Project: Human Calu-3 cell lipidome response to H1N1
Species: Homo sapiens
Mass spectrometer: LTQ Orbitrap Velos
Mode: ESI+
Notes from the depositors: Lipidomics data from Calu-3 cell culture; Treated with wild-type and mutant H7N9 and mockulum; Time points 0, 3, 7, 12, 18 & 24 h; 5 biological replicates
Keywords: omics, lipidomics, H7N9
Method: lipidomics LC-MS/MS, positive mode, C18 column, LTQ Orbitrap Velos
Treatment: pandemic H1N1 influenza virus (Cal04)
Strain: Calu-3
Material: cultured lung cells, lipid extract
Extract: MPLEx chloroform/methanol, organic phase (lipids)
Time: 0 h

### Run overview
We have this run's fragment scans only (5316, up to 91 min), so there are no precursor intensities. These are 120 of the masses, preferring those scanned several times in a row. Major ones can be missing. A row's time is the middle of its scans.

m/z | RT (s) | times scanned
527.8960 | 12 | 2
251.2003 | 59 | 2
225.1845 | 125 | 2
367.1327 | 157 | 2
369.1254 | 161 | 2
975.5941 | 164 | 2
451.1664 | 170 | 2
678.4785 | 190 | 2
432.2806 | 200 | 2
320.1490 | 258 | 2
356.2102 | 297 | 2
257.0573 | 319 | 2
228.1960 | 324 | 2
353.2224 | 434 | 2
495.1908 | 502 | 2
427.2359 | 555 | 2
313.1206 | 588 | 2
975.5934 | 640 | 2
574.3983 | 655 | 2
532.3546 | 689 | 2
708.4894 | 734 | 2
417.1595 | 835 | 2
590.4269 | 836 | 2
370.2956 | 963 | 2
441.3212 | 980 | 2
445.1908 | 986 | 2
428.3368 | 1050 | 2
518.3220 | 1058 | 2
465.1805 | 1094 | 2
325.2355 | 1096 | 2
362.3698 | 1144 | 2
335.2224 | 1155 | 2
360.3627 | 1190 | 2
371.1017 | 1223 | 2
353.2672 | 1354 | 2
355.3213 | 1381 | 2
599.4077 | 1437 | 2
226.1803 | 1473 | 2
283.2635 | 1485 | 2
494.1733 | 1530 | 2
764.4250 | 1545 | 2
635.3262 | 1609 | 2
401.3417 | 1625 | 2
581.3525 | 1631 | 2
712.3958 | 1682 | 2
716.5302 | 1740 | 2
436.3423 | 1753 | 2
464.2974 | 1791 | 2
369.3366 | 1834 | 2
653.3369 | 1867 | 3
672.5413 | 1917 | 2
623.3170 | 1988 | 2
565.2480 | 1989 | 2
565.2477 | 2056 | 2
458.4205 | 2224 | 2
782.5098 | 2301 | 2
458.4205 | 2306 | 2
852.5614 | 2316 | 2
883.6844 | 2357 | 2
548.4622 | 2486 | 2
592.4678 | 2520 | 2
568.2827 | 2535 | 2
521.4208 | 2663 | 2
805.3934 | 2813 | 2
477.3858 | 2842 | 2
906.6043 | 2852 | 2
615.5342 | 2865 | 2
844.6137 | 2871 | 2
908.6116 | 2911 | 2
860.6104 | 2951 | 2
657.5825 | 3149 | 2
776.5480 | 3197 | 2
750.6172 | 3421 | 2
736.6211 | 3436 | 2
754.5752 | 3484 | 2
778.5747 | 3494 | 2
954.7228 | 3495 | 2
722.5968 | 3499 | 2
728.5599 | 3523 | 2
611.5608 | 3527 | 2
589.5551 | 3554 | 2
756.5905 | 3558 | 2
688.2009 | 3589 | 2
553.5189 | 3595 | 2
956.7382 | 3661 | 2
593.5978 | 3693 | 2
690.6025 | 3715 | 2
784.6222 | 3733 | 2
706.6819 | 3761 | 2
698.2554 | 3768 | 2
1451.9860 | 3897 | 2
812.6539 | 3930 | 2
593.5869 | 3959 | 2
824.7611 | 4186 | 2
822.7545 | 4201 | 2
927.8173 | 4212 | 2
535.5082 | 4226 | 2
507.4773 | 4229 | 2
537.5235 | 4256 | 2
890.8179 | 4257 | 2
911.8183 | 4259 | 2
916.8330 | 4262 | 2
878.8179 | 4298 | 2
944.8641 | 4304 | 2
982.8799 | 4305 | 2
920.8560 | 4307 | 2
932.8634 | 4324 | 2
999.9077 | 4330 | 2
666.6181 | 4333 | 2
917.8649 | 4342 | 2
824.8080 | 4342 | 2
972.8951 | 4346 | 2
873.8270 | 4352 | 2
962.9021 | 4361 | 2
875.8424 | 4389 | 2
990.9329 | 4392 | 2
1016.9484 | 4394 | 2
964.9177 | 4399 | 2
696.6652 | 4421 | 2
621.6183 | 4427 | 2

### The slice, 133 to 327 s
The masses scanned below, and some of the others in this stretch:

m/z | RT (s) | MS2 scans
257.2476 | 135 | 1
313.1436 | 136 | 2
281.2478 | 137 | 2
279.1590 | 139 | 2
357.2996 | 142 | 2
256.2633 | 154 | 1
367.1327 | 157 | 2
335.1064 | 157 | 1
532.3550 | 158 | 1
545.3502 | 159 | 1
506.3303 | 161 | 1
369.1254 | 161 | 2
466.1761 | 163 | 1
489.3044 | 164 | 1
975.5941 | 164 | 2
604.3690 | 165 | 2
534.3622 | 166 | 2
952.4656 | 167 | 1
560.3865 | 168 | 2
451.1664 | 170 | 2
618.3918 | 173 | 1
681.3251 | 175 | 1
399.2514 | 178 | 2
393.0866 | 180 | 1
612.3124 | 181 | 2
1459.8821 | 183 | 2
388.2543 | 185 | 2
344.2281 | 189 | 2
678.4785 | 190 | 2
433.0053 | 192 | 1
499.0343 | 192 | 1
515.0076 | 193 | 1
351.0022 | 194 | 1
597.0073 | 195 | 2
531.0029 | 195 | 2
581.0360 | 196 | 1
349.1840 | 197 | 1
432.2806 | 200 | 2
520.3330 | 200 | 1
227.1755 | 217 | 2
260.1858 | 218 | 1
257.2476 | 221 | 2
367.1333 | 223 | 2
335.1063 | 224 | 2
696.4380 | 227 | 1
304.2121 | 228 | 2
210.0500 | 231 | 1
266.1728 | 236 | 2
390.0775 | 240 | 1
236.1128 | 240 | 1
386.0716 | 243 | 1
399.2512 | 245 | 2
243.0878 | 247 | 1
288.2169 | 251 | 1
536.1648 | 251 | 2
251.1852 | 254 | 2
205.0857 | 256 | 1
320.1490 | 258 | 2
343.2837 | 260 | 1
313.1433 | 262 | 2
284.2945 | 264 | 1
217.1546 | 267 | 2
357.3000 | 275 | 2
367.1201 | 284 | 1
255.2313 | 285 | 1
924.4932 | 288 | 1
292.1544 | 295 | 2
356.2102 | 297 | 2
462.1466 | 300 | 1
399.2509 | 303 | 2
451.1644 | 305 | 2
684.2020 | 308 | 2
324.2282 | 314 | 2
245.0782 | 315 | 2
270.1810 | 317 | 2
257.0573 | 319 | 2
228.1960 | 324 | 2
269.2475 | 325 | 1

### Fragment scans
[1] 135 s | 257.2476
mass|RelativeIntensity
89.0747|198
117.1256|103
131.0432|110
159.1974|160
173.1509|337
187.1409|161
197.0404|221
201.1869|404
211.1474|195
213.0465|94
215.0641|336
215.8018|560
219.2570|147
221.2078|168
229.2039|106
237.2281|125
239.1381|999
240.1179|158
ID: Ion formula probably C16H33O2+. Some main peaks are unassigned, so the spectrum may be mixed.

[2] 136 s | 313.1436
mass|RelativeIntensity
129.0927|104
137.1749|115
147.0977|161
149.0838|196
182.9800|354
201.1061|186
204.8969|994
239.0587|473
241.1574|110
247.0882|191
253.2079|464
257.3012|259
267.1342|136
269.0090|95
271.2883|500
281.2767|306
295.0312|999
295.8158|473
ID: Ion formula probably C19H21O4+. This scan alone may not settle the call. Some main peaks are unassigned, so the spectrum may be mixed.

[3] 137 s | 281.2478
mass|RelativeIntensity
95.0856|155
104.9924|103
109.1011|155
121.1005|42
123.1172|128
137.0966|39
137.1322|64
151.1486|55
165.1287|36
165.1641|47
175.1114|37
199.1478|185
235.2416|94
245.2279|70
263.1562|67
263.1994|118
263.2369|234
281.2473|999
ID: The ion is C18H33O2+. Likely class: Fatty Acyls.
Peak formulas, by exact mass:
281.2473: C18H33O2+ precursor
263.2369: C18H31O+
235.2416: C17H31+
165.1641: C12H21+
151.1486: C11H19+
137.1322: C10H17+
137.0966: C9H13O+
123.1172: C9H15+
121.1005: C9H13+
109.1011: C8H13+
95.0856: C7H11+

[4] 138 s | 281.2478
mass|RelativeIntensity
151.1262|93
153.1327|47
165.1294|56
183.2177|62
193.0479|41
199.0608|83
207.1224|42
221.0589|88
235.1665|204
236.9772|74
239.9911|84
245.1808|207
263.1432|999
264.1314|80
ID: The ion is C18H33O2+. This scan alone may not settle the call. Some main peaks are unassigned, so the spectrum may be mixed.

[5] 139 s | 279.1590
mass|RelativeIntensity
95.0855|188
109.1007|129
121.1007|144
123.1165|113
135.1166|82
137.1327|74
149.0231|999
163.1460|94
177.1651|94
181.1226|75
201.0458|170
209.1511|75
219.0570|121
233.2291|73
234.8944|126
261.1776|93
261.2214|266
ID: Ion C16H23O4+, likely [M+H]+ of C16H22O4; structure open.
Peak formulas, by exact mass:
181.1226: C11H17O2+
149.0231: C8H5O3+
137.1327: C10H17+
135.1166: C10H15+
123.1165: C9H15+
121.1007: C9H13+
109.1007: C8H13+
95.0855: C7H11+

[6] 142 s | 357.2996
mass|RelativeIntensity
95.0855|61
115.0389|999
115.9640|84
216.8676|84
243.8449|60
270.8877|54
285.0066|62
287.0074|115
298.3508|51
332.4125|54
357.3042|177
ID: Ion C21H41O4+, likely [M+H]+ of C21H40O4; structure open. Likely class: Fatty Acyls.
Peak formulas, by exact mass:
357.3042: C21H41O4+ precursor
115.0389: C5H7O3+
95.0855: C7H11+

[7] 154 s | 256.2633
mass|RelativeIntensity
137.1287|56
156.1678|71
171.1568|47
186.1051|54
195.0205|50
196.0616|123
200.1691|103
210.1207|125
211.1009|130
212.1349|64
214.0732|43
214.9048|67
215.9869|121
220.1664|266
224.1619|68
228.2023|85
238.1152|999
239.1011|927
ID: Ion formula probably C16H34NO+. Some main peaks are unassigned, so the spectrum may be mixed.

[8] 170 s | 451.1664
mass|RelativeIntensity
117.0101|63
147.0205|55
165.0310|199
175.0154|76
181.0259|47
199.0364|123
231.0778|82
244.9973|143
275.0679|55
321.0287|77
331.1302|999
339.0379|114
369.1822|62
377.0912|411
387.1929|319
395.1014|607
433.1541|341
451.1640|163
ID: Tentative formulas, best first: C19H33O8P2+, score 0.20.

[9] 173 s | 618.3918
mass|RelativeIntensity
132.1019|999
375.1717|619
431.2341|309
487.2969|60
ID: Tentative formulas, best first: C35H57NO6P+, score 0.65. The first would be C35H56NO6P as [M+H]+. Under C35H57NO6P+: assigned ions: 487.2969 C29H44O4P+, 431.2341 C25H36O4P+, 375.1717 C21H28O4P+, 132.1019 C6H14NO2+.

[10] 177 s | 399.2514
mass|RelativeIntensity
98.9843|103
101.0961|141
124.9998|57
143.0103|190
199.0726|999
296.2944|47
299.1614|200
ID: C18H39O7P, [M+H]+: Tri(butoxyethyl)phosphate or an isomer (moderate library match). CCCCOCCOP(=O)(OCCOCCCC)OCCOCCCC.
Peak formulas, by exact mass:
299.1614: C12H28O6P+
199.0726: C6H16O5P+
143.0103: C2H8O5P+
124.9998: C2H6O4P+
101.0961: C6H13O+
98.9843: H4O4P+

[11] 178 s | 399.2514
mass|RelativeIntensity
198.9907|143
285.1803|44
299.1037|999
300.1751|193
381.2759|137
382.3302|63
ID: The ion is C18H40O7P+. This scan alone may not settle the call. Some main peaks are unassigned, so the spectrum may be mixed.

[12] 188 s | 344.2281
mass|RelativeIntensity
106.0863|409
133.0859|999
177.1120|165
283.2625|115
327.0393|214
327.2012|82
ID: The ion is C14H34NO8+. Likely class: Organooxygen compounds.
Peak formulas, by exact mass:
327.2012: C14H31O8+
177.1120: C8H17O4+
133.0859: C6H13O3+

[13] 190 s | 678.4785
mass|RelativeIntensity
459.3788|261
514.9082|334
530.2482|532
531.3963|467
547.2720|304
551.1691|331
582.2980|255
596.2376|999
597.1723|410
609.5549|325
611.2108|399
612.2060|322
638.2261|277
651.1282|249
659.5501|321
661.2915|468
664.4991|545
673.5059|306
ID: The ion is C35H68NO11+. This scan alone may not settle the call.

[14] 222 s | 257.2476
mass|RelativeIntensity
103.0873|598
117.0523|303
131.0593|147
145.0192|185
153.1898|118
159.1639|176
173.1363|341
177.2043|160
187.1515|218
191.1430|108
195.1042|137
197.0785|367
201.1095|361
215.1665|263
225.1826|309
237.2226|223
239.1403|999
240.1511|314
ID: Ion formula probably C16H33O2+. Some main peaks are unassigned, so the spectrum may be mixed.

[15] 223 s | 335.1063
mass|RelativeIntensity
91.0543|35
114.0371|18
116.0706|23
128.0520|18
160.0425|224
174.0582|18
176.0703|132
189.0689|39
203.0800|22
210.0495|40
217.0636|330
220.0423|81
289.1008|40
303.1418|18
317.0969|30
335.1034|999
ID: Formula C16H18N2O4S, ion [M+H]+. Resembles Penicillin G (CC1(C)SC2C(NC(=O)Cc3ccccc3)C(=O)N2C1C(=O)O) but not peak for peak; possibly an isomer.
Peak formulas, by exact mass:
335.1034: C16H19N2O4S+ precursor
289.1008: C15H17N2O2S+
220.0423: C11H10NO2S+
217.0636: C8H13N2O3S+
176.0703: C10H10NO2+
160.0425: C6H10NO2S+
128.0520: C6H10NS+
116.0706: C5H10NO2+
114.0371: C5H8NS+
91.0543: C7H7+

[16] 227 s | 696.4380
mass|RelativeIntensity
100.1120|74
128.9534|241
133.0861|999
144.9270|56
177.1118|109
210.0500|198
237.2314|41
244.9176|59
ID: Likely HO-PEG15-OH, OCCOCCOCCOCCOCCOCCOCCOCCOCCOCCOCCOCCOCCOCCOCCO (C30H62O16, [M+NH4]+).
Candidates for C30H62O16 [M+NH4]+, with the chance of each:
HO-PEG15-OH, OCCOCCOCCOCCOCCOCCOCCOCCOCCOCCOCCOCCOCCOCCOCCO: 71%
none of these: 29%
Peak formulas, by exact mass:
177.1118: C8H17O4+
133.0861: C6H13O3+

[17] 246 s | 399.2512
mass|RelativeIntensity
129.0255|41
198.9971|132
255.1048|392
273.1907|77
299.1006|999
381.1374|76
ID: The ion is C18H40O7P+. This scan alone may not settle the call. Some main peaks are unassigned, so the spectrum may be mixed.

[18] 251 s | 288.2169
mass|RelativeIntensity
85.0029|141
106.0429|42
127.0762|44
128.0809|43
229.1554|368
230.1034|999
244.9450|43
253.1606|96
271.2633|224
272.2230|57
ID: Ion formula probably C15H30NO4+. Some main peaks are unassigned, so the spectrum may be mixed.

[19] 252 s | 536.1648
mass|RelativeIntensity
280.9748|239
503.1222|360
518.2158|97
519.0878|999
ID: Likely siloxane background ion. This scan alone may not settle the call.

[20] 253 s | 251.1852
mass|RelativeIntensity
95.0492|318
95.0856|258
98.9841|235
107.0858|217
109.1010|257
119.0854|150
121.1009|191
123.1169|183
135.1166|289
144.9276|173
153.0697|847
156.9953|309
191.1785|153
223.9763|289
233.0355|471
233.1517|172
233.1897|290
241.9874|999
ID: Ion formula probably C12H27O5+. This scan alone may not settle the call.

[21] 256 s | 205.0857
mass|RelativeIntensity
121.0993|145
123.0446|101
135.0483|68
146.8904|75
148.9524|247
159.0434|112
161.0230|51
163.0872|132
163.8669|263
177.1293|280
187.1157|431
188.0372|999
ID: Mass differences fit C2H6O to 159.0434. Low-mass fragments fit 123.0446 C7H7O2+.

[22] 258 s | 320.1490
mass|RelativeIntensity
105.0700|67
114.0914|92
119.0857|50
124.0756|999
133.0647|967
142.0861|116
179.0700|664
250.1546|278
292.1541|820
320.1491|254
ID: The ion is C17H22NO5+.
Peak formulas, by exact mass:
320.1491: C17H22NO5+ precursor
292.1541: C16H22NO4+
179.0700: C10H11O3+
142.0861: C7H12NO2+
133.0647: C9H9O+
124.0756: C7H10NO+
119.0857: C9H11+
114.0914: C6H12NO+
105.0700: C8H9+

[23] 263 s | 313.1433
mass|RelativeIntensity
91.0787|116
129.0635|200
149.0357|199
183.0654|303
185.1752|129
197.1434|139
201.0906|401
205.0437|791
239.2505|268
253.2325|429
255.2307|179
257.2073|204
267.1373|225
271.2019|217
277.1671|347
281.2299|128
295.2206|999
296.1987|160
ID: Ion formula probably C19H21O4+. Some main peaks are unassigned, so the spectrum may be mixed.

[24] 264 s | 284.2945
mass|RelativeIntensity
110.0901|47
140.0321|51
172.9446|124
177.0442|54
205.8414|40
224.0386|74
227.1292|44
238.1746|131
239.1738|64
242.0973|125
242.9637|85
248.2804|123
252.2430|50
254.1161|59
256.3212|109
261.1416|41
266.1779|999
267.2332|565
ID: Ion formula probably C18H38NO+. Some main peaks are unassigned, so the spectrum may be mixed.

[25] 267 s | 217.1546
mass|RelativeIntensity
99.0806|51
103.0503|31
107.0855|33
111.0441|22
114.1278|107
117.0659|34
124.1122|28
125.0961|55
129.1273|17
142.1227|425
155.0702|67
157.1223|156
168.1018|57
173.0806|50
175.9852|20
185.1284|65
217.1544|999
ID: Ion formula probably C10H21N2O3+.
Peak formulas, by exact mass:
217.1544: C10H21N2O3+ precursor
185.1284: C9H17N2O2+
168.1018: C9H14NO2+
157.1223: C9H17O2+
142.1227: C8H16NO+
129.1273: C8H17O+
125.0961: C8H13O+
124.1122: C8H14N+
117.0659: C4H9N2O2+
114.1278: C7H16N+
111.0441: C6H7O2+
107.0855: C8H11+
103.0503: C3H7N2O2+
99.0806: C6H11O+

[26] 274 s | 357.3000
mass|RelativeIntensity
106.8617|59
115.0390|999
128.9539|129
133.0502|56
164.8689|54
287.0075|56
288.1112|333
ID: Ion C21H41O4+, likely [M+H]+ of C21H40O4; structure open. Likely class: Fatty Acyls.
Peak formulas, by exact mass:
133.0502: C5H9O4+
115.0390: C5H7O3+

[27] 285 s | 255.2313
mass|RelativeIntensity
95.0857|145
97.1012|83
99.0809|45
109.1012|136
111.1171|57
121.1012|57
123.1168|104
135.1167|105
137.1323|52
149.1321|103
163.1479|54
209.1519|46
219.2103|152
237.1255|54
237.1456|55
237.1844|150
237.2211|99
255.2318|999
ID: The ion is C16H31O2+.
Peak formulas, by exact mass:
255.2318: C16H31O2+ precursor
237.2211: C16H29O+
219.2103: C16H27+
137.1323: C10H17+
135.1167: C10H15+
123.1168: C9H15+
121.1012: C9H13+
111.1171: C8H15+
109.1012: C8H13+
99.0809: C6H11O+
97.1012: C7H13+
95.0857: C7H11+

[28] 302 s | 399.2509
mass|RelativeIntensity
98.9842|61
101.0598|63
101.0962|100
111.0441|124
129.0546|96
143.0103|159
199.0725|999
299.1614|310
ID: [M+H]+ of C18H39O7P. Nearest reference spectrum Tri(butoxyethyl)phosphate, CCCCOCCOP(=O)(OCCOCCCC)OCCOCCCC; the fit is partial, so an isomer is as likely.
Peak formulas, by exact mass:
299.1614: C12H28O6P+
199.0725: C6H16O5P+
143.0103: C2H8O5P+
101.0962: C6H13O+
98.9842: H4O4P+

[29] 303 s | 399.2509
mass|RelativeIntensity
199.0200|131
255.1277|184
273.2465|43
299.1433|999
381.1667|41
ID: The ion is C18H40O7P+. This scan alone may not settle the call. Some main peaks are unassigned, so the spectrum may be mixed.

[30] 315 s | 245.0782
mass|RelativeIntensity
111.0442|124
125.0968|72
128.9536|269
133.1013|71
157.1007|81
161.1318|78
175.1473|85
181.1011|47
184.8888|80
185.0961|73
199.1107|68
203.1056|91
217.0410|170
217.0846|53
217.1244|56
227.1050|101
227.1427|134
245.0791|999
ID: Low-mass fragments fit 133.1013 C10H13+, 111.0442 C6H7O2+.

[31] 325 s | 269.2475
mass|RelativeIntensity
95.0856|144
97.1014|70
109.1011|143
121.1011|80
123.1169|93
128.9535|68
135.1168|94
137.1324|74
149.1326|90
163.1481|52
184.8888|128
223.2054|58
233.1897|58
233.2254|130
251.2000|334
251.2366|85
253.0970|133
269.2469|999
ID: The ion is C17H33O2+.
Peak formulas, by exact mass:
269.2469: C17H33O2+ precursor
251.2366: C17H31O+
233.2254: C17H29+
223.2054: C15H27O+
137.1324: C10H17+
135.1168: C10H15+
123.1169: C9H15+
121.1011: C9H13+
109.1011: C8H13+
97.1014: C7H13+
95.0856: C7H11+

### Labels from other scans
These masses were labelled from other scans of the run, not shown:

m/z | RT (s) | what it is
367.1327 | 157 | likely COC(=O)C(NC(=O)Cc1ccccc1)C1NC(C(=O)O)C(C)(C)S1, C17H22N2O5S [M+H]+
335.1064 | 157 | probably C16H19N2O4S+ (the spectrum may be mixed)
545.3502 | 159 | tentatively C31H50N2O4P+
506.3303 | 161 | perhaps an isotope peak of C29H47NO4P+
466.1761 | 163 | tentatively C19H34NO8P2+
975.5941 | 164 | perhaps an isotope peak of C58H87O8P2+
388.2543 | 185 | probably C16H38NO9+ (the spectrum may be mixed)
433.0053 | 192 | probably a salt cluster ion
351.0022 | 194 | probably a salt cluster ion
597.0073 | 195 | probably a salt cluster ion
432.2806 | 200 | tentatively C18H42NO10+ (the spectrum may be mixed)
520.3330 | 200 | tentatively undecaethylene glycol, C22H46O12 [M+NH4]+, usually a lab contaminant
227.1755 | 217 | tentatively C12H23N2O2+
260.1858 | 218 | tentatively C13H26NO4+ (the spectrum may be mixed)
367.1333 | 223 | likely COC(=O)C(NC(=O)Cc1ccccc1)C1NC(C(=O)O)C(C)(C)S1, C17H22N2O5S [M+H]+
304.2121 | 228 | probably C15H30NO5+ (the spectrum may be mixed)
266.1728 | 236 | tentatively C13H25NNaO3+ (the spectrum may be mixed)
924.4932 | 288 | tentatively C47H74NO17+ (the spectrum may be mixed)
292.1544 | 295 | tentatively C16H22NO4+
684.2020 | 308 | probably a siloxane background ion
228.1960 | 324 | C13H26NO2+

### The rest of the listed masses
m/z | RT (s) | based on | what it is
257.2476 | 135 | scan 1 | tentatively C16H33O2+ (the spectrum may be mixed)
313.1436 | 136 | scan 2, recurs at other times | tentatively C19H21O4+ (the spectrum may be mixed) (perhaps background, or a peak's tail)
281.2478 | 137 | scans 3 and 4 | C18H33O2+
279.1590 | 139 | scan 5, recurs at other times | probably C16H22O4 [M+H]+ (perhaps background, or a peak's tail)
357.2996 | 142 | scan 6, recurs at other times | probably C21H40O4 [M+H]+ (perhaps background, or a peak's tail)
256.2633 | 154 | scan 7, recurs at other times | tentatively C16H34NO+ (the spectrum may be mixed) (perhaps background, or a peak's tail)
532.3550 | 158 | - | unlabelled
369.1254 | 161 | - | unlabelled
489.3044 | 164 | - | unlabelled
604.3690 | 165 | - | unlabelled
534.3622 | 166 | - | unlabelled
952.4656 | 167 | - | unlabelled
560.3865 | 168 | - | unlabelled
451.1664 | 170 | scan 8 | unlabelled
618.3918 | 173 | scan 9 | unlabelled
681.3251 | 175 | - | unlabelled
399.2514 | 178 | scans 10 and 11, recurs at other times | tentatively Tri(butoxyethyl)phosphate or an isomer, C18H39O7P [M+H]+, usually a lab contaminant (perhaps background, or a peak's tail)
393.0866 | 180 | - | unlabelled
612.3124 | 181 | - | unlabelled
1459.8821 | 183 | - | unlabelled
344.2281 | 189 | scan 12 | C14H34NO8+
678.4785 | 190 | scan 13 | probably C35H68NO11+
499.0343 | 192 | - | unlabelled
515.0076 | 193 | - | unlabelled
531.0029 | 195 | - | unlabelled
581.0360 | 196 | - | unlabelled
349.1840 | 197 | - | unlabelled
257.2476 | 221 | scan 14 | tentatively C16H33O2+ (the spectrum may be mixed)
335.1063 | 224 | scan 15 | tentatively Penicillin G or an isomer, C16H18N2O4S [M+H]+
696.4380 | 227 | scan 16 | likely HO-PEG15-OH, C30H62O16 [M+NH4]+, usually a lab contaminant
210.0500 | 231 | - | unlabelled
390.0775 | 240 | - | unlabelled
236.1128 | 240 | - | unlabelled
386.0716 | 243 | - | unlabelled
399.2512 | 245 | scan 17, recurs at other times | probably C18H40O7P+ (the spectrum may be mixed) (perhaps background, or a peak's tail)
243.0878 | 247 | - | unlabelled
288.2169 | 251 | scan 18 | tentatively C15H30NO4+ (the spectrum may be mixed)
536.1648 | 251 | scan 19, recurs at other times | probably a siloxane background ion (perhaps background, or a peak's tail)
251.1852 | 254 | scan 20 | tentatively C12H27O5+
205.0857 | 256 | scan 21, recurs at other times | unlabelled (perhaps background, or a peak's tail)
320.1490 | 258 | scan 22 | C17H22NO5+
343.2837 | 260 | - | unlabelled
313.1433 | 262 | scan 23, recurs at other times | tentatively C19H21O4+ (the spectrum may be mixed) (perhaps background, or a peak's tail)
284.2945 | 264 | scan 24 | tentatively C18H38NO+ (the spectrum may be mixed)
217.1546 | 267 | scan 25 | tentatively C10H21N2O3+
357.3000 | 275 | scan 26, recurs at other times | probably C21H40O4 [M+H]+ (perhaps background, or a peak's tail)
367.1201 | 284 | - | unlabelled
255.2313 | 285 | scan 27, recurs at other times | C16H31O2+ (perhaps background, or a peak's tail)
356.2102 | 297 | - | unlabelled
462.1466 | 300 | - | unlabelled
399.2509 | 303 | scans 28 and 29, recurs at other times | tentatively Tri(butoxyethyl)phosphate or an isomer, C18H39O7P [M+H]+, usually a lab contaminant (perhaps background, or a peak's tail)
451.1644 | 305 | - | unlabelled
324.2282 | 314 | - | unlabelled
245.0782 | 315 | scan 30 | unlabelled
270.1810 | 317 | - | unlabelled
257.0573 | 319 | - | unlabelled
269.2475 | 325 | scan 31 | C17H33O2+